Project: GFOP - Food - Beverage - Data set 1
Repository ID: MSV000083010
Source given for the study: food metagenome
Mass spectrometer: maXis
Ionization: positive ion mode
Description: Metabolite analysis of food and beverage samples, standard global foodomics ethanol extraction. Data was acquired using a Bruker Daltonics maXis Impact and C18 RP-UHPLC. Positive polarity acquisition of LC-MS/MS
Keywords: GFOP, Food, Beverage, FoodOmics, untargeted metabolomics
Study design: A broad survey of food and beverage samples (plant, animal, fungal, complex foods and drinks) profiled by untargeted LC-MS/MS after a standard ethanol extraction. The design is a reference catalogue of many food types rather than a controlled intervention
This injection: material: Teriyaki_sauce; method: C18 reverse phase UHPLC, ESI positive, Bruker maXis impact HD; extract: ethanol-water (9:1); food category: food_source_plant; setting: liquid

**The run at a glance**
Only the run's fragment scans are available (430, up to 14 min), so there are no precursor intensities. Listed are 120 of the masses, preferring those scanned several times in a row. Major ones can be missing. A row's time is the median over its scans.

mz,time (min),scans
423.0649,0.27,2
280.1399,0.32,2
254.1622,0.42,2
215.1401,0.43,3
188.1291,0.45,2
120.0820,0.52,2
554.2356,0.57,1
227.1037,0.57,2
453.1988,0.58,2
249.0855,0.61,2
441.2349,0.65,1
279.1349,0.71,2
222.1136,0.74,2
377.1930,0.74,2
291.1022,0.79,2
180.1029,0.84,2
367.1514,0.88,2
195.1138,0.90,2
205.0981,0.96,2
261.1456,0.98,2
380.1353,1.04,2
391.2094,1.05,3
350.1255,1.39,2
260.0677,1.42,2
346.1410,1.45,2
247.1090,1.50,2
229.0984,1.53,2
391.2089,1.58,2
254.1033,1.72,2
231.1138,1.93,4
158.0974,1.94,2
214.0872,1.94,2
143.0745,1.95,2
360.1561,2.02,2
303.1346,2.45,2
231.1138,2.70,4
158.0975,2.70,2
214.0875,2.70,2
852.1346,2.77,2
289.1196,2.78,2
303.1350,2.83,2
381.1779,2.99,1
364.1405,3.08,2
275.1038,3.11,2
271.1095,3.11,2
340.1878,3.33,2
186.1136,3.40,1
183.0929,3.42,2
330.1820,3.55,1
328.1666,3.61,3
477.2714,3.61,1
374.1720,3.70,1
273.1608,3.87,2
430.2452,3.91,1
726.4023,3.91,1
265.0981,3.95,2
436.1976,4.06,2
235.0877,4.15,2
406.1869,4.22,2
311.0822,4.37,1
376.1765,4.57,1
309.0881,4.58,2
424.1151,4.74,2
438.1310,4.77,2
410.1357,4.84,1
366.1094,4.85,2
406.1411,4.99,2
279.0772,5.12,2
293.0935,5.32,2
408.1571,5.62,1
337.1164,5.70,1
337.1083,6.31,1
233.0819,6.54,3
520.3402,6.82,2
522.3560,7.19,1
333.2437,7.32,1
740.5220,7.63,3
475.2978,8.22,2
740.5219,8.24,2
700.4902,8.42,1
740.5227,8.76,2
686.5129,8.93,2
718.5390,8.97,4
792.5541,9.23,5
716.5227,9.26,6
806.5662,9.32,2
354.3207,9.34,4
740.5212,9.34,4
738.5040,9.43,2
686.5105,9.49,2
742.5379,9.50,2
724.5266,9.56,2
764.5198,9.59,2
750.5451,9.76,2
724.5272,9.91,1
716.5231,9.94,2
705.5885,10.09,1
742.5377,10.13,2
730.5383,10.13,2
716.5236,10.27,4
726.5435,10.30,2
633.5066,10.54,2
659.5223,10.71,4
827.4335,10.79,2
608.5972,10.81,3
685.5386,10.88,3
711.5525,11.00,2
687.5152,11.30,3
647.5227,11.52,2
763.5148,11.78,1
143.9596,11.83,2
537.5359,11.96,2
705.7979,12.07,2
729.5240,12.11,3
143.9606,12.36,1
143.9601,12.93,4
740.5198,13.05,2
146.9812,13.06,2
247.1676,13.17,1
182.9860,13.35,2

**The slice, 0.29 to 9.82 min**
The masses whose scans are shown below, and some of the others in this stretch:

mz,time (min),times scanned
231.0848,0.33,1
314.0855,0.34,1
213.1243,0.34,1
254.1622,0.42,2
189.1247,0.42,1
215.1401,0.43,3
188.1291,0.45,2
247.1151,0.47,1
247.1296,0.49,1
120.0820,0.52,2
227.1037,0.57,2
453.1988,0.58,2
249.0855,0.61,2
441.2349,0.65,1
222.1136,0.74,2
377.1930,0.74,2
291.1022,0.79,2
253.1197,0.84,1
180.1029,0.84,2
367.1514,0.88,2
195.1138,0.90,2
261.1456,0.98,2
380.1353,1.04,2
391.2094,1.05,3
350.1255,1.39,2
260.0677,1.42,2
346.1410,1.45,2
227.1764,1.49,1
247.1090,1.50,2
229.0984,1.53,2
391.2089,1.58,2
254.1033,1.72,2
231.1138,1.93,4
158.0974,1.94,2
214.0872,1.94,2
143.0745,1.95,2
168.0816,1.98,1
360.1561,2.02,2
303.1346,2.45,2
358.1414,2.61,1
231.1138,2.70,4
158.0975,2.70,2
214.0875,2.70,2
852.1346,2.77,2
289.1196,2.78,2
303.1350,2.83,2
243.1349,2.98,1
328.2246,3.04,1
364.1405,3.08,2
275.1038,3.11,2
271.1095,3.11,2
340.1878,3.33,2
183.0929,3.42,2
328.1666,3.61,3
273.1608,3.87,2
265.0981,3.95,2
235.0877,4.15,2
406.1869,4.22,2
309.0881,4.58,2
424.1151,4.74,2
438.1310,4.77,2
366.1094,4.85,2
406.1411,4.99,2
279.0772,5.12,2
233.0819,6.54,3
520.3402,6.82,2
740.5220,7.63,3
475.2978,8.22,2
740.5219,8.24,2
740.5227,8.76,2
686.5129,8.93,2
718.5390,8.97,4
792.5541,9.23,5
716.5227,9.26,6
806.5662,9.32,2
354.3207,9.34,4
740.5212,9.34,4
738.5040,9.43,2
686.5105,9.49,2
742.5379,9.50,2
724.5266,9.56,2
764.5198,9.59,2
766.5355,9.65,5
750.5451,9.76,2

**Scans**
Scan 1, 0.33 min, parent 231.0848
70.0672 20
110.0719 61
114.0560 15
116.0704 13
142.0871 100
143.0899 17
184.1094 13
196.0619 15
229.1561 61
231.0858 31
Tentative composition C8H16NaO6+. May be an in-source fragment. Much of the strong signal is not assigned to this ion.

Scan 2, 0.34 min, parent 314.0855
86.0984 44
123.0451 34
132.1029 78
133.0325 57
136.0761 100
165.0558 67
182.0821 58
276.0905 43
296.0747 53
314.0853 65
Tentative composition C11H17NNaO8+. This scan alone may not settle the call. (p = 0.73).
Chance of each structure for C11H17NO8 [M+Na]+:
N-Fructosyl pyroglutamate, O=C(O)C1CCC(=O)N1CC1(O)OC(CO)C(O)C1O (0.09)
O=C(O)C1CCC(=O)N1CC1(O)OCC(O)C(O)C1O (0.04)
O=C(O)C1CCC(=O)N1C1(CO)OC(CO)C(O)C1O (0.03)
none of these (0.84)
Annotated peaks:
314.0853: precursor
296.0747: C11H15NNaO7+
182.0821: C9H12NO3+
165.0558: C9H9O3+
136.0761: C8H10NO+
132.1029: C6H14NO2+
123.0451: C7H7O2+

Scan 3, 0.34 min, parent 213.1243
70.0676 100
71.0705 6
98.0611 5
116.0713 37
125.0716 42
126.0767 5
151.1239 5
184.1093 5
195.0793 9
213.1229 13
C10H17N2O3+; most likely C10H16N2O3 as [M+H]+. No structure assigned. Much of the strong signal is not assigned to this ion.

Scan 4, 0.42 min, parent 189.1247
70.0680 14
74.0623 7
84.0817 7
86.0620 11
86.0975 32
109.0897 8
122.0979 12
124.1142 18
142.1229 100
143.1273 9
C8H17N2O3+; most likely C8H16N2O3 as [M+H]+. No structure assigned.

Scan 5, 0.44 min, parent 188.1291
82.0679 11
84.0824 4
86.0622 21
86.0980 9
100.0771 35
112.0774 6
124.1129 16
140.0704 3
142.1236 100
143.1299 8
Likely 4-methyl-2-(2-oxopropylamino)pentanoic acid, CC(=O)CNC(CC(C)C)C(=O)O or a close isomer (C9H17NO3, [M+H]+). (p = 0.72). Likely class: Carboxylic acids and derivatives.
Annotated peaks:
142.1236: C8H16NO+
124.1129: C8H14N+
112.0774: C6H10NO+
100.0771: C5H10NO+
86.0980: C5H12N+
84.0824: C5H10N+

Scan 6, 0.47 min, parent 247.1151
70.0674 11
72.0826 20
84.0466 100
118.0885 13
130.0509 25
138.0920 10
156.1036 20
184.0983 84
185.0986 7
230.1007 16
Unknown.

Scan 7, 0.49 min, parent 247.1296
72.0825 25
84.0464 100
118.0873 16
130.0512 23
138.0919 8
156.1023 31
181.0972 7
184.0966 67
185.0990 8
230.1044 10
The ion is C10H19N2O5+. This scan alone may not settle the call.

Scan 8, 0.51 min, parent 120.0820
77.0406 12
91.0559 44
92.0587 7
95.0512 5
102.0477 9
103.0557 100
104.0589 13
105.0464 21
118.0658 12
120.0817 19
The ion is C8H10N+. This scan alone may not settle the call.

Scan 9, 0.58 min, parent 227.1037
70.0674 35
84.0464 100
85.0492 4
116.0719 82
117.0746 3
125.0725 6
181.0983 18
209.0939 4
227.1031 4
The ion is C10H15N2O4+. This scan alone may not settle the call. Much of the strong signal is not assigned to this ion.

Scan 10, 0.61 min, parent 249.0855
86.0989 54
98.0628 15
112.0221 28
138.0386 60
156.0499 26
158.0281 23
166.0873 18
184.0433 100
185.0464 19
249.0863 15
The ion is C10H14N2NaO4+. This ion alone may not settle the call. Much of the strong signal is not assigned to this ion.

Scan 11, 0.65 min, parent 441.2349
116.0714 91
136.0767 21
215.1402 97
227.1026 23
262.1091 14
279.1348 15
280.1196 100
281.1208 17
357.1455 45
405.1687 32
C20H33N4O7+; most likely C20H32N4O7 as [M+H]+. No structure assigned. (p = 0.87).
Annotated peaks:
280.1196: C14H18NO5+
279.1348: C14H19N2O4+
262.1091: C14H16NO4+
227.1026: C10H15N2O4+
215.1402: C10H19N2O3+
136.0767: C8H10NO+
116.0714: C5H10NO2+

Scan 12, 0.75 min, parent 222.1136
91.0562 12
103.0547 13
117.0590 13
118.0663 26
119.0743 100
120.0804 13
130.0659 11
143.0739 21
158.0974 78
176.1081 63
Tentatively 2-(2-oxopropylamino)-3-phenylpropanoic acid, CC(=O)CNC(Cc1ccccc1)C(=O)O (C12H15NO3, [M+H]+). (p = 0.63). Likely class: Carboxylic acids and derivatives.
Chance of each structure for C12H15NO3 [M+H]+:
2-(2-oxopropylamino)-3-phenylpropanoic acid, CC(=O)CNC(Cc1ccccc1)C(=O)O (0.63)
none of these (0.37)
Annotated peaks:
176.1081: C11H14NO+
158.0974: C11H12N+
143.0739: C10H9N+•
130.0659: C9H8N+
119.0743: C8H9N+•
118.0663: C8H8N+
117.0590: C8H7N+•
103.0547: C8H7+

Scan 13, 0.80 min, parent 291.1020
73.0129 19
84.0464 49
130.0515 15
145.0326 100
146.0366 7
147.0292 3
Tentatively CC=CSCC(NC(=O)CCC(N)C(=O)O)C(=O)O (C11H18N2O5S, [M+H]+). (p = 0.63). Likely class: Carboxylic acids and derivatives.
Chance of each structure for C11H18N2O5S [M+H]+:
CC=CSCC(NC(=O)CCC(N)C(=O)O)C(=O)O (0.63)
none of these (0.37)
Annotated peaks:
145.0326: C6H9O2S+
130.0515: C5H8NO3+

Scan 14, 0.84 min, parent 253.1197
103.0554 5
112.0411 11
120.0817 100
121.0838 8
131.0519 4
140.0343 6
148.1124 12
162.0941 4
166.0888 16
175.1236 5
Tentatively Ser-phe, NC(CO)C(=O)NC(Cc1ccccc1)C(=O)O or a related isomer (C12H16N2O4, [M+H]+). (p = 0.66). Likely class: Carboxylic acids and derivatives.
Chance of each structure for C12H16N2O4 [M+H]+:
Ser-phe, NC(CO)C(=O)NC(Cc1ccccc1)C(=O)O (0.39)
H-Phe-Ser-OH, NC(Cc1ccccc1)C(=O)NC(CO)C(=O)O (0.03)
none of these (0.58)
Annotated peaks:
175.1236: C11H15N2+
148.1124: C10H14N+
140.0343: C6H6NO3+
120.0817: C8H10N+
112.0411: C5H6NO2+
103.0554: C8H7+

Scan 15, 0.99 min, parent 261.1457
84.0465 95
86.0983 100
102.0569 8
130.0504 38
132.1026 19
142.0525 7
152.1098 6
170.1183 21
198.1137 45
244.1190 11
The ion is C11H21N2O5+. This scan alone may not settle the call. Much of the strong signal is not assigned to this ion.

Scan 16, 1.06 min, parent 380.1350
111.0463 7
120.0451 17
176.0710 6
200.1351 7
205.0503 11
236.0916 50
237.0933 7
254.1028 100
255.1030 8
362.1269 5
Tentative composition C18H22NO8+. (p = 0.74).
Annotated peaks:
362.1269: C18H20NO7+
255.1030: C16H15O3+
254.1028: C12H16NO5+
236.0916: C12H14NO4+
205.0503: C11H9O4+
176.0710: C10H10NO2+
120.0451: C7H6NO+

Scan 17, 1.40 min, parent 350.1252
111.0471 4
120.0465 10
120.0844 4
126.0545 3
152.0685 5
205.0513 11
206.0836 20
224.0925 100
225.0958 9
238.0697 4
C17H20NO7+; most likely C17H19NO7 as [M+H]+. No structure assigned. (p = 0.84).
Annotated peaks:
224.0925: C11H14NO4+
206.0836: C11H12NO3+
205.0513: C11H9O4+

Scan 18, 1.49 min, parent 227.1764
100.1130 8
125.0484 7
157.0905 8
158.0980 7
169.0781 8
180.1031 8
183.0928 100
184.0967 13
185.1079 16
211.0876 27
Tentative composition C12H23N2O2+. This ion alone may not settle the call. Much of the strong signal is not assigned to this ion.

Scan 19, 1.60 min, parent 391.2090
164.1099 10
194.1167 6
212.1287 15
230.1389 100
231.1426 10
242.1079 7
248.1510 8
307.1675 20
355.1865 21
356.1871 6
C17H31N2O8+; most likely C17H30N2O8 as [M+H]+. No structure assigned. (p = 0.93). Likely class: Carboxylic acids and derivatives.
Chance of each structure for C17H30N2O8 [M+H]+:
CC(C)CC(NCC(=O)C(O)C(O)C(O)CO)C(=O)N1CCCC1C(=O)O (in silico) (0.17)
CCC(C)C(NCC(=O)C(O)C(O)C(O)CO)C(=O)N1CCCC1C(=O)O (in silico) (0.03)
none of these (0.80)
Annotated peaks:
355.1865: C17H27N2O6+
307.1675: C16H23N2O4+
248.1510: C11H22NO5+
230.1389: C11H20NO4+
212.1287: C11H18NO3+

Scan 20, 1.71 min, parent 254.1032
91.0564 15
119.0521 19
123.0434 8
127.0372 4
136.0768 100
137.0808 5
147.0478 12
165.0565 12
Candidate ion formulas, none certain: C12H16NO5+, score 0.57. If C12H16NO5+: peaks explained: 165.0565 C9H9O3+, 136.0768 C8H10NO+. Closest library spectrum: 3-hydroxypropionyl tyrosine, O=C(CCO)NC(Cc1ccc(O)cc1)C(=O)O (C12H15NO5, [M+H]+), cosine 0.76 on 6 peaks; too weak to name it.

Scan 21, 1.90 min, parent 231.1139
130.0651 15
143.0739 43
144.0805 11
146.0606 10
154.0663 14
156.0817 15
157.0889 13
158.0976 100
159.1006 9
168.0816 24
Tetrahydroharman-3-carboxylic acid, C13H14N2O2, [M+H]+, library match (level 2). SMILES CC1NC(C(=O)O)Cc2c1[nH]c1ccccc21. Compound class: Alkaloids and derivatives > Harmala alkaloids.
Annotated peaks:
168.0816: C12H10N+
158.0976: C11H12N+
157.0889: C11H11N+•
156.0817: C11H10N+
154.0663: C11H8N+
146.0606: C9H8NO+
143.0739: C10H9N+•
130.0651: C9H8N+ indolylmethyl (quinolinium)

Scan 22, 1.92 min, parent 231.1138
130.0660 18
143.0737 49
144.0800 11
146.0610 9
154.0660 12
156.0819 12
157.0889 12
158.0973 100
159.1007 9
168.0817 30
C13H14N2O2, seen as [M+H]+. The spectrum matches Tetrahydroharman-3-carboxylic acid, CC1NC(C(=O)O)Cc2c1[nH]c1ccccc21 (MSI level 2). Belongs to Alkaloids and derivatives / Harmala alkaloids.
Annotated peaks:
168.0817: C12H10N+
158.0973: C11H12N+
157.0889: C11H11N+•
156.0819: C11H10N+
154.0660: C11H8N+
146.0610: C9H8NO+
143.0737: C10H9N+•
130.0660: C9H8N+ indolylmethyl (quinolinium)

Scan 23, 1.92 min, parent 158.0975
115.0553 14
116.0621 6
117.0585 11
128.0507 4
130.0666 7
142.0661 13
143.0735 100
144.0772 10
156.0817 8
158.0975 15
The ion is C11H12N+. May be an in-source fragment. (p = 1.00).
Annotated peaks:
158.0975: precursor
143.0735: C10H9N+•
142.0661: C10H8N+
130.0666: C9H8N+
117.0585: C8H7N+•
115.0553: C9H7+

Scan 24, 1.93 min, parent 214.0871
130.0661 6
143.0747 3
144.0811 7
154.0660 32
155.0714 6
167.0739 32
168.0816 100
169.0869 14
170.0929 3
Elutes with scan 21, and together they fit one molecule, C13H14N2O2, as [M+H]+ there and [M+H-NH3]+ here. That would make the ion C13H12NO2+.
Chance of each structure for C13H11NO2 [M+H]+:
5-(1H-indol-3-yl)penta-2,4-dienoic acid, O=C(O)C=CC=Cc1c[nH]c2ccccc12 (0.05)
2-(3H-pyrrolo[1,2-a]indol-3-yl)acetic acid, O=C(O)CC1C=Cn2c1cc1ccccc12 (0.05)
none of these (0.90)
Annotated peaks:
168.0816: C12H10N+
167.0739: C12H9N+•
154.0660: C11H8N+
144.0811: C10H10N+
130.0661: C9H8N+

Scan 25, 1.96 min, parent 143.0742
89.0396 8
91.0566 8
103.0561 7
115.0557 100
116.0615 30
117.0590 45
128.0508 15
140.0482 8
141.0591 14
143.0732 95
Fragments with one fitting formula: 128.0508 C9H6N+, 115.0557 C9H7+, 89.0396 C7H5+.

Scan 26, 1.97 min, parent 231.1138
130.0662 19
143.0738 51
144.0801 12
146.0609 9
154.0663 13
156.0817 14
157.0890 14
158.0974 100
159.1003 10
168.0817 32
C13H14N2O2, seen as [M+H]+. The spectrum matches Tetrahydroharman-3-carboxylic acid, CC1NC(C(=O)O)Cc2c1[nH]c1ccccc21 (MSI level 2). Compound class: Alkaloids and derivatives > Harmala alkaloids.
Annotated peaks:
168.0817: C12H10N+
158.0974: C11H12N+
157.0890: C11H11N+•
156.0817: C11H10N+
154.0663: C11H8N+
146.0609: C9H8NO+
143.0738: C10H9N+•
130.0662: C9H8N+ indolylmethyl (quinolinium)

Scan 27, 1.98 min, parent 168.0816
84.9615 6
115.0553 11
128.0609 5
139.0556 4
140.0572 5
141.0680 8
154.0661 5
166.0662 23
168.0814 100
C12H10N+; most likely C12H9N as [M+H]+. No structure assigned.

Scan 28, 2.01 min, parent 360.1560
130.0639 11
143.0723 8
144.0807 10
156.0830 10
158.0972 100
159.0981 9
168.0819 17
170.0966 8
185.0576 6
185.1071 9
C18H22N3O5+; most likely C18H21N3O5 as [M+H]+. No structure assigned. (p = 0.94).
Chance of each structure for C18H21N3O5 [M+H]+:
CC1NC(C(=O)NC(CCC(=O)O)C(=O)O)Cc2c1[nH]c1ccccc21 (in silico) (0.22)
none of these (0.78)
Annotated peaks:
185.0576: C7H9N2O4+
170.0966: C12H12N+
168.0819: C12H10N+
158.0972: C11H12N+
144.0807: C10H10N+

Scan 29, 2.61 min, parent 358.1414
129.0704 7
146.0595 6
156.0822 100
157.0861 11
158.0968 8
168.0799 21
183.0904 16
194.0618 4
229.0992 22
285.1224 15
Tentative composition C18H20N3O5+. (p = 0.59).
Annotated peaks:
229.0992: C13H13N2O2+
183.0904: C9H13NO3+•
168.0799: C9H12O3+•
158.0968: C11H12N+
156.0822: C11H10N+
129.0704: C10H9+

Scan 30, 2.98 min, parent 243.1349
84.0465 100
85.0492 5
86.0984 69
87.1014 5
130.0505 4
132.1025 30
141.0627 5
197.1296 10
The ion is C11H19N2O4+. This scan alone may not settle the call. Much of the strong signal is not assigned to this ion.

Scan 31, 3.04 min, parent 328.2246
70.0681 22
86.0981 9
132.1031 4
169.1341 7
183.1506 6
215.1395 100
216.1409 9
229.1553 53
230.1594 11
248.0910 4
C16H30N3O4+; most likely C16H29N3O4 as [M+H]+. No structure assigned. (p = 1.00).
Chance of each structure for C16H29N3O4 [M+H]+:
Ile-Pro-Val, CCC(C)C(N)C(=O)N1CCCC1C(=O)NC(C(=O)O)C(C)C (0.29)
Leu-Pro-Val, CC(C)CC(N)C(=O)N1CCCC1C(=O)NC(C(=O)O)C(C)C (0.10)
CCC(C)C(NC(=O)C1CCCN1C(=O)C(N)C(C)C)C(=O)O (0.03)
none of these (0.58)
Annotated peaks:
229.1553: C11H21N2O3+
215.1395: C10H19N2O3+
183.1506: C10H19N2O+
169.1341: C9H17N2O+
132.1031: C6H14NO2+

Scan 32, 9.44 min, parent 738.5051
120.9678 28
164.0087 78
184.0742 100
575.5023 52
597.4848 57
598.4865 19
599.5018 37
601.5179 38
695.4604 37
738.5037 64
The ion is C39H74NNaO8P+. (p = 0.98). Likely class: Glycerophospholipids.
Annotated peaks:
738.5037: precursor
601.5179: C37H70NaO4+
599.5018: C37H68NaO4+
164.0087: C2H8NNaO4P+

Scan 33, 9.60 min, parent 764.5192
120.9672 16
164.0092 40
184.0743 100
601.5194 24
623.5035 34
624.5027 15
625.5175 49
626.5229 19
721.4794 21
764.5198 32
The ion is C41H76NNaO8P+. (p = 0.98). Likely class: Glycerophospholipids.
Annotated peaks:
764.5198: precursor
721.4794: C39H71NaO8P+
623.5035: C39H68NaO4+
164.0092: C2H8NNaO4P+

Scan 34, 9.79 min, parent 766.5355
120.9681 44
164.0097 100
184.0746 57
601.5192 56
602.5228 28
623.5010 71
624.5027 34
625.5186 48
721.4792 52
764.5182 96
The ion is C41H78NNaO8P+. (p = 0.91). Likely class: Glycerophospholipids. This ion alone may not settle the call.
Annotated peaks:
721.4792: C39H71NaO8P+
625.5186: C39H70NaO4+
164.0097: C2H8NNaO4P+

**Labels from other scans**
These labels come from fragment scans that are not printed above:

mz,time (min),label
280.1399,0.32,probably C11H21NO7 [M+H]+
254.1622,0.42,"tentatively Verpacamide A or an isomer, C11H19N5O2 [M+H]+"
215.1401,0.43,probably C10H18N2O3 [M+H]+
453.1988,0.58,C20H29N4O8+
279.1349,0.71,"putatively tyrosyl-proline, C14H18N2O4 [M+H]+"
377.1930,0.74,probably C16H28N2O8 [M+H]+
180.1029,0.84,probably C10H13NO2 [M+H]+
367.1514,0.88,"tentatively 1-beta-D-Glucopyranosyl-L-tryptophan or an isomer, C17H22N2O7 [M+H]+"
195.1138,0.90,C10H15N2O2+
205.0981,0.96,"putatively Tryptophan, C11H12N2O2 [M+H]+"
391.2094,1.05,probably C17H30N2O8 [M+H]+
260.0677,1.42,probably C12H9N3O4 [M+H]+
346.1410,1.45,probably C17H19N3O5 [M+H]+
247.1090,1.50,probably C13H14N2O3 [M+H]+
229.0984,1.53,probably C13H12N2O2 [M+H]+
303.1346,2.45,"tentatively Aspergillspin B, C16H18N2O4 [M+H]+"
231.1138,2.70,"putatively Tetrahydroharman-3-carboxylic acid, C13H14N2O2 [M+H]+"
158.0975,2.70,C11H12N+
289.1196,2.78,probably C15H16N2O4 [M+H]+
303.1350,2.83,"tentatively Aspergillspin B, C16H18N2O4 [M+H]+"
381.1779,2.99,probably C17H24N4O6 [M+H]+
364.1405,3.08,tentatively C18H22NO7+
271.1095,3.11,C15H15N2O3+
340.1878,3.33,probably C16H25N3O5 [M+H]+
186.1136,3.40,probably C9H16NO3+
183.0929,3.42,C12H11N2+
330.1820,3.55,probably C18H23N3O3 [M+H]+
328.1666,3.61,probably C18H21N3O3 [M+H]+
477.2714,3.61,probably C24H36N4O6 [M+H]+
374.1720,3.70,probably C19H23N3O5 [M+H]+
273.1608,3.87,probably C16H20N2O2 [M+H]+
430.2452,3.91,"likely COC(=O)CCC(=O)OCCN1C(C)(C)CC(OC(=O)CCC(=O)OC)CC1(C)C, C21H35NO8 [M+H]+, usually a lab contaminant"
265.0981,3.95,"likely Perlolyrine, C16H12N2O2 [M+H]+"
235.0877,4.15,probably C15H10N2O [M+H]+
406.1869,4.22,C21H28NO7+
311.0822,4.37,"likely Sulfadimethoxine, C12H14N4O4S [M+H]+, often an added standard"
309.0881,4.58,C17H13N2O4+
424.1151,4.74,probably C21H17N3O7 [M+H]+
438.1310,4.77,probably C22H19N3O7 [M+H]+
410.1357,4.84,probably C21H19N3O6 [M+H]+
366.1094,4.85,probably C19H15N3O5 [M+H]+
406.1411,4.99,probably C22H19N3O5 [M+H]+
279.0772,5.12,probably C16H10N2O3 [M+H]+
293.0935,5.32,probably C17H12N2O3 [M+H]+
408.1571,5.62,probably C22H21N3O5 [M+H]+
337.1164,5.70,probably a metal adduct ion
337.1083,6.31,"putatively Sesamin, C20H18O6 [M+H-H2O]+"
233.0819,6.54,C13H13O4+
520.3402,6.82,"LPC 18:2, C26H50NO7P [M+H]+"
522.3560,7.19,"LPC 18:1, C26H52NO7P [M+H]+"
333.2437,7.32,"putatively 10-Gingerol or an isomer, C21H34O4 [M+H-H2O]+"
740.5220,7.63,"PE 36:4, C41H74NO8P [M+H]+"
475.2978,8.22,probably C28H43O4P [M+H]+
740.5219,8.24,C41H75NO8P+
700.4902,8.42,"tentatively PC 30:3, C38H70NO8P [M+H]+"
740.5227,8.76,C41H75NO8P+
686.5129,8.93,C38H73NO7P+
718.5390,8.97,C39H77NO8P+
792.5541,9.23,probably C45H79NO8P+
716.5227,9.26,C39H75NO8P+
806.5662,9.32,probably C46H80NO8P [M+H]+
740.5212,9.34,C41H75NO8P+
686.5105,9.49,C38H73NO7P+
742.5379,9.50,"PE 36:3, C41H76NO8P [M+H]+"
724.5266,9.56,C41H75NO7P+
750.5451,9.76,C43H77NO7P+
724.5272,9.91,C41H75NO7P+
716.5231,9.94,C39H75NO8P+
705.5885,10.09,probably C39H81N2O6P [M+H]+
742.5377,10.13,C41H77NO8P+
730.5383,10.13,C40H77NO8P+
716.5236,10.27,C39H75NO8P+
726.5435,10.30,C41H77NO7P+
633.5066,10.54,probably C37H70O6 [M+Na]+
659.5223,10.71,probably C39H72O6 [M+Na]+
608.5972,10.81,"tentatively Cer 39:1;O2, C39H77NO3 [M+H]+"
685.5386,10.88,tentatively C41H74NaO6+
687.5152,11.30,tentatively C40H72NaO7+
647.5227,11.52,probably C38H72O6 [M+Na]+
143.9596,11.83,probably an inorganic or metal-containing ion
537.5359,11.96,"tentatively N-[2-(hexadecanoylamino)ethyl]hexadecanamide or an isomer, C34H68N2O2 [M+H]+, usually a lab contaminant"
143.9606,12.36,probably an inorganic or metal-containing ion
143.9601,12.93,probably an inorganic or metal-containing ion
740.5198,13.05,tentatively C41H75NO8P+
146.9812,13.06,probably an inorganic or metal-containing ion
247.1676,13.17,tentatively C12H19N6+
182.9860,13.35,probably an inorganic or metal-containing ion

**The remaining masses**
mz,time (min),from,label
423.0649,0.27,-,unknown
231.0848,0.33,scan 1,tentatively C8H16NaO6+ (the spectrum may be mixed)
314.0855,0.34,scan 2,tentatively C11H17NNaO8+
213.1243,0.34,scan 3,probably C10H16N2O3 [M+H]+ (the spectrum may be mixed)
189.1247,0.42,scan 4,probably C8H16N2O3 [M+H]+
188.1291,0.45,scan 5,"likely 4-methyl-2-(2-oxopropylamino)pentanoic acid or an isomer, C9H17NO3 [M+H]+"
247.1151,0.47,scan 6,unknown
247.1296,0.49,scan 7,probably C10H19N2O5+
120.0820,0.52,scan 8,probably C8H10N+
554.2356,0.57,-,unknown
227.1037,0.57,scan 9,probably C10H15N2O4+ (the spectrum may be mixed)
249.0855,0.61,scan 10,probably C10H14N2NaO4+ (the spectrum may be mixed)
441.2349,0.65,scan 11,probably C20H32N4O7 [M+H]+
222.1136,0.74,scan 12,"tentatively 2-(2-oxopropylamino)-3-phenylpropanoic acid, C12H15NO3 [M+H]+"
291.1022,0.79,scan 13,"tentatively CC=CSCC(NC(=O)CCC(N)C(=O)O)C(=O)O, C11H18N2O5S [M+H]+"
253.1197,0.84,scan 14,"tentatively Ser-phe or an isomer, C12H16N2O4 [M+H]+"
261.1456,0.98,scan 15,probably C11H21N2O5+ (the spectrum may be mixed)
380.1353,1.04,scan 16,tentatively C18H22NO8+
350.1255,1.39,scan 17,probably C17H19NO7 [M+H]+
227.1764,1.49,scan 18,tentatively C12H23N2O2+ (the spectrum may be mixed)
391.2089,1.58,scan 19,probably C17H30N2O8 [M+H]+
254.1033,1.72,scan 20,unknown
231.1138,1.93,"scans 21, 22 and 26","putatively Tetrahydroharman-3-carboxylic acid, C13H14N2O2 [M+H]+"
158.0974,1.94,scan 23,C11H12N+
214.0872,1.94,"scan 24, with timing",probably [M+H-NH3]+ of the molecule that gives 231.1138 (putatively Tetrahydroharman-3-carboxylic acid)
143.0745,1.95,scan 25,unknown
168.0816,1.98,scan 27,probably C12H9N [M+H]+
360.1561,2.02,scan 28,probably C18H21N3O5 [M+H]+
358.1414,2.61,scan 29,tentatively C18H20N3O5+
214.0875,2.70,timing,probably [M+H-NH3]+ of the molecule that gives 231.1138 (putatively Tetrahydroharman-3-carboxylic acid)
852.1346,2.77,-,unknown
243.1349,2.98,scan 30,probably C11H19N2O4+ (the spectrum may be mixed)
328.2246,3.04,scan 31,probably C16H29N3O4 [M+H]+
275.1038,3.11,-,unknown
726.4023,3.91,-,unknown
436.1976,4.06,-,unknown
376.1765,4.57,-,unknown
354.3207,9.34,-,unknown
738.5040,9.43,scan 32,C39H74NNaO8P+
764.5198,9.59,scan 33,C41H76NNaO8P+
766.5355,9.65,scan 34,probably C41H78NNaO8P+
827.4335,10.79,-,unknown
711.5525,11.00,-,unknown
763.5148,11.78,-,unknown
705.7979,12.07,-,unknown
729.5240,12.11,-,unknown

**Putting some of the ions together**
- At 1.93 min, 2 masses probably come from one molecule, putatively Tetrahydroharman-3-carboxylic acid (C13H14N2O2): 231.1138 [M+H]+ and 214.0872 [M+H-NH3]+.
- At 2.70 min, 2 masses probably come from one molecule, putatively Tetrahydroharman-3-carboxylic acid (C13H14N2O2): 231.1138 [M+H]+ and 214.0875 [M+H-NH3]+.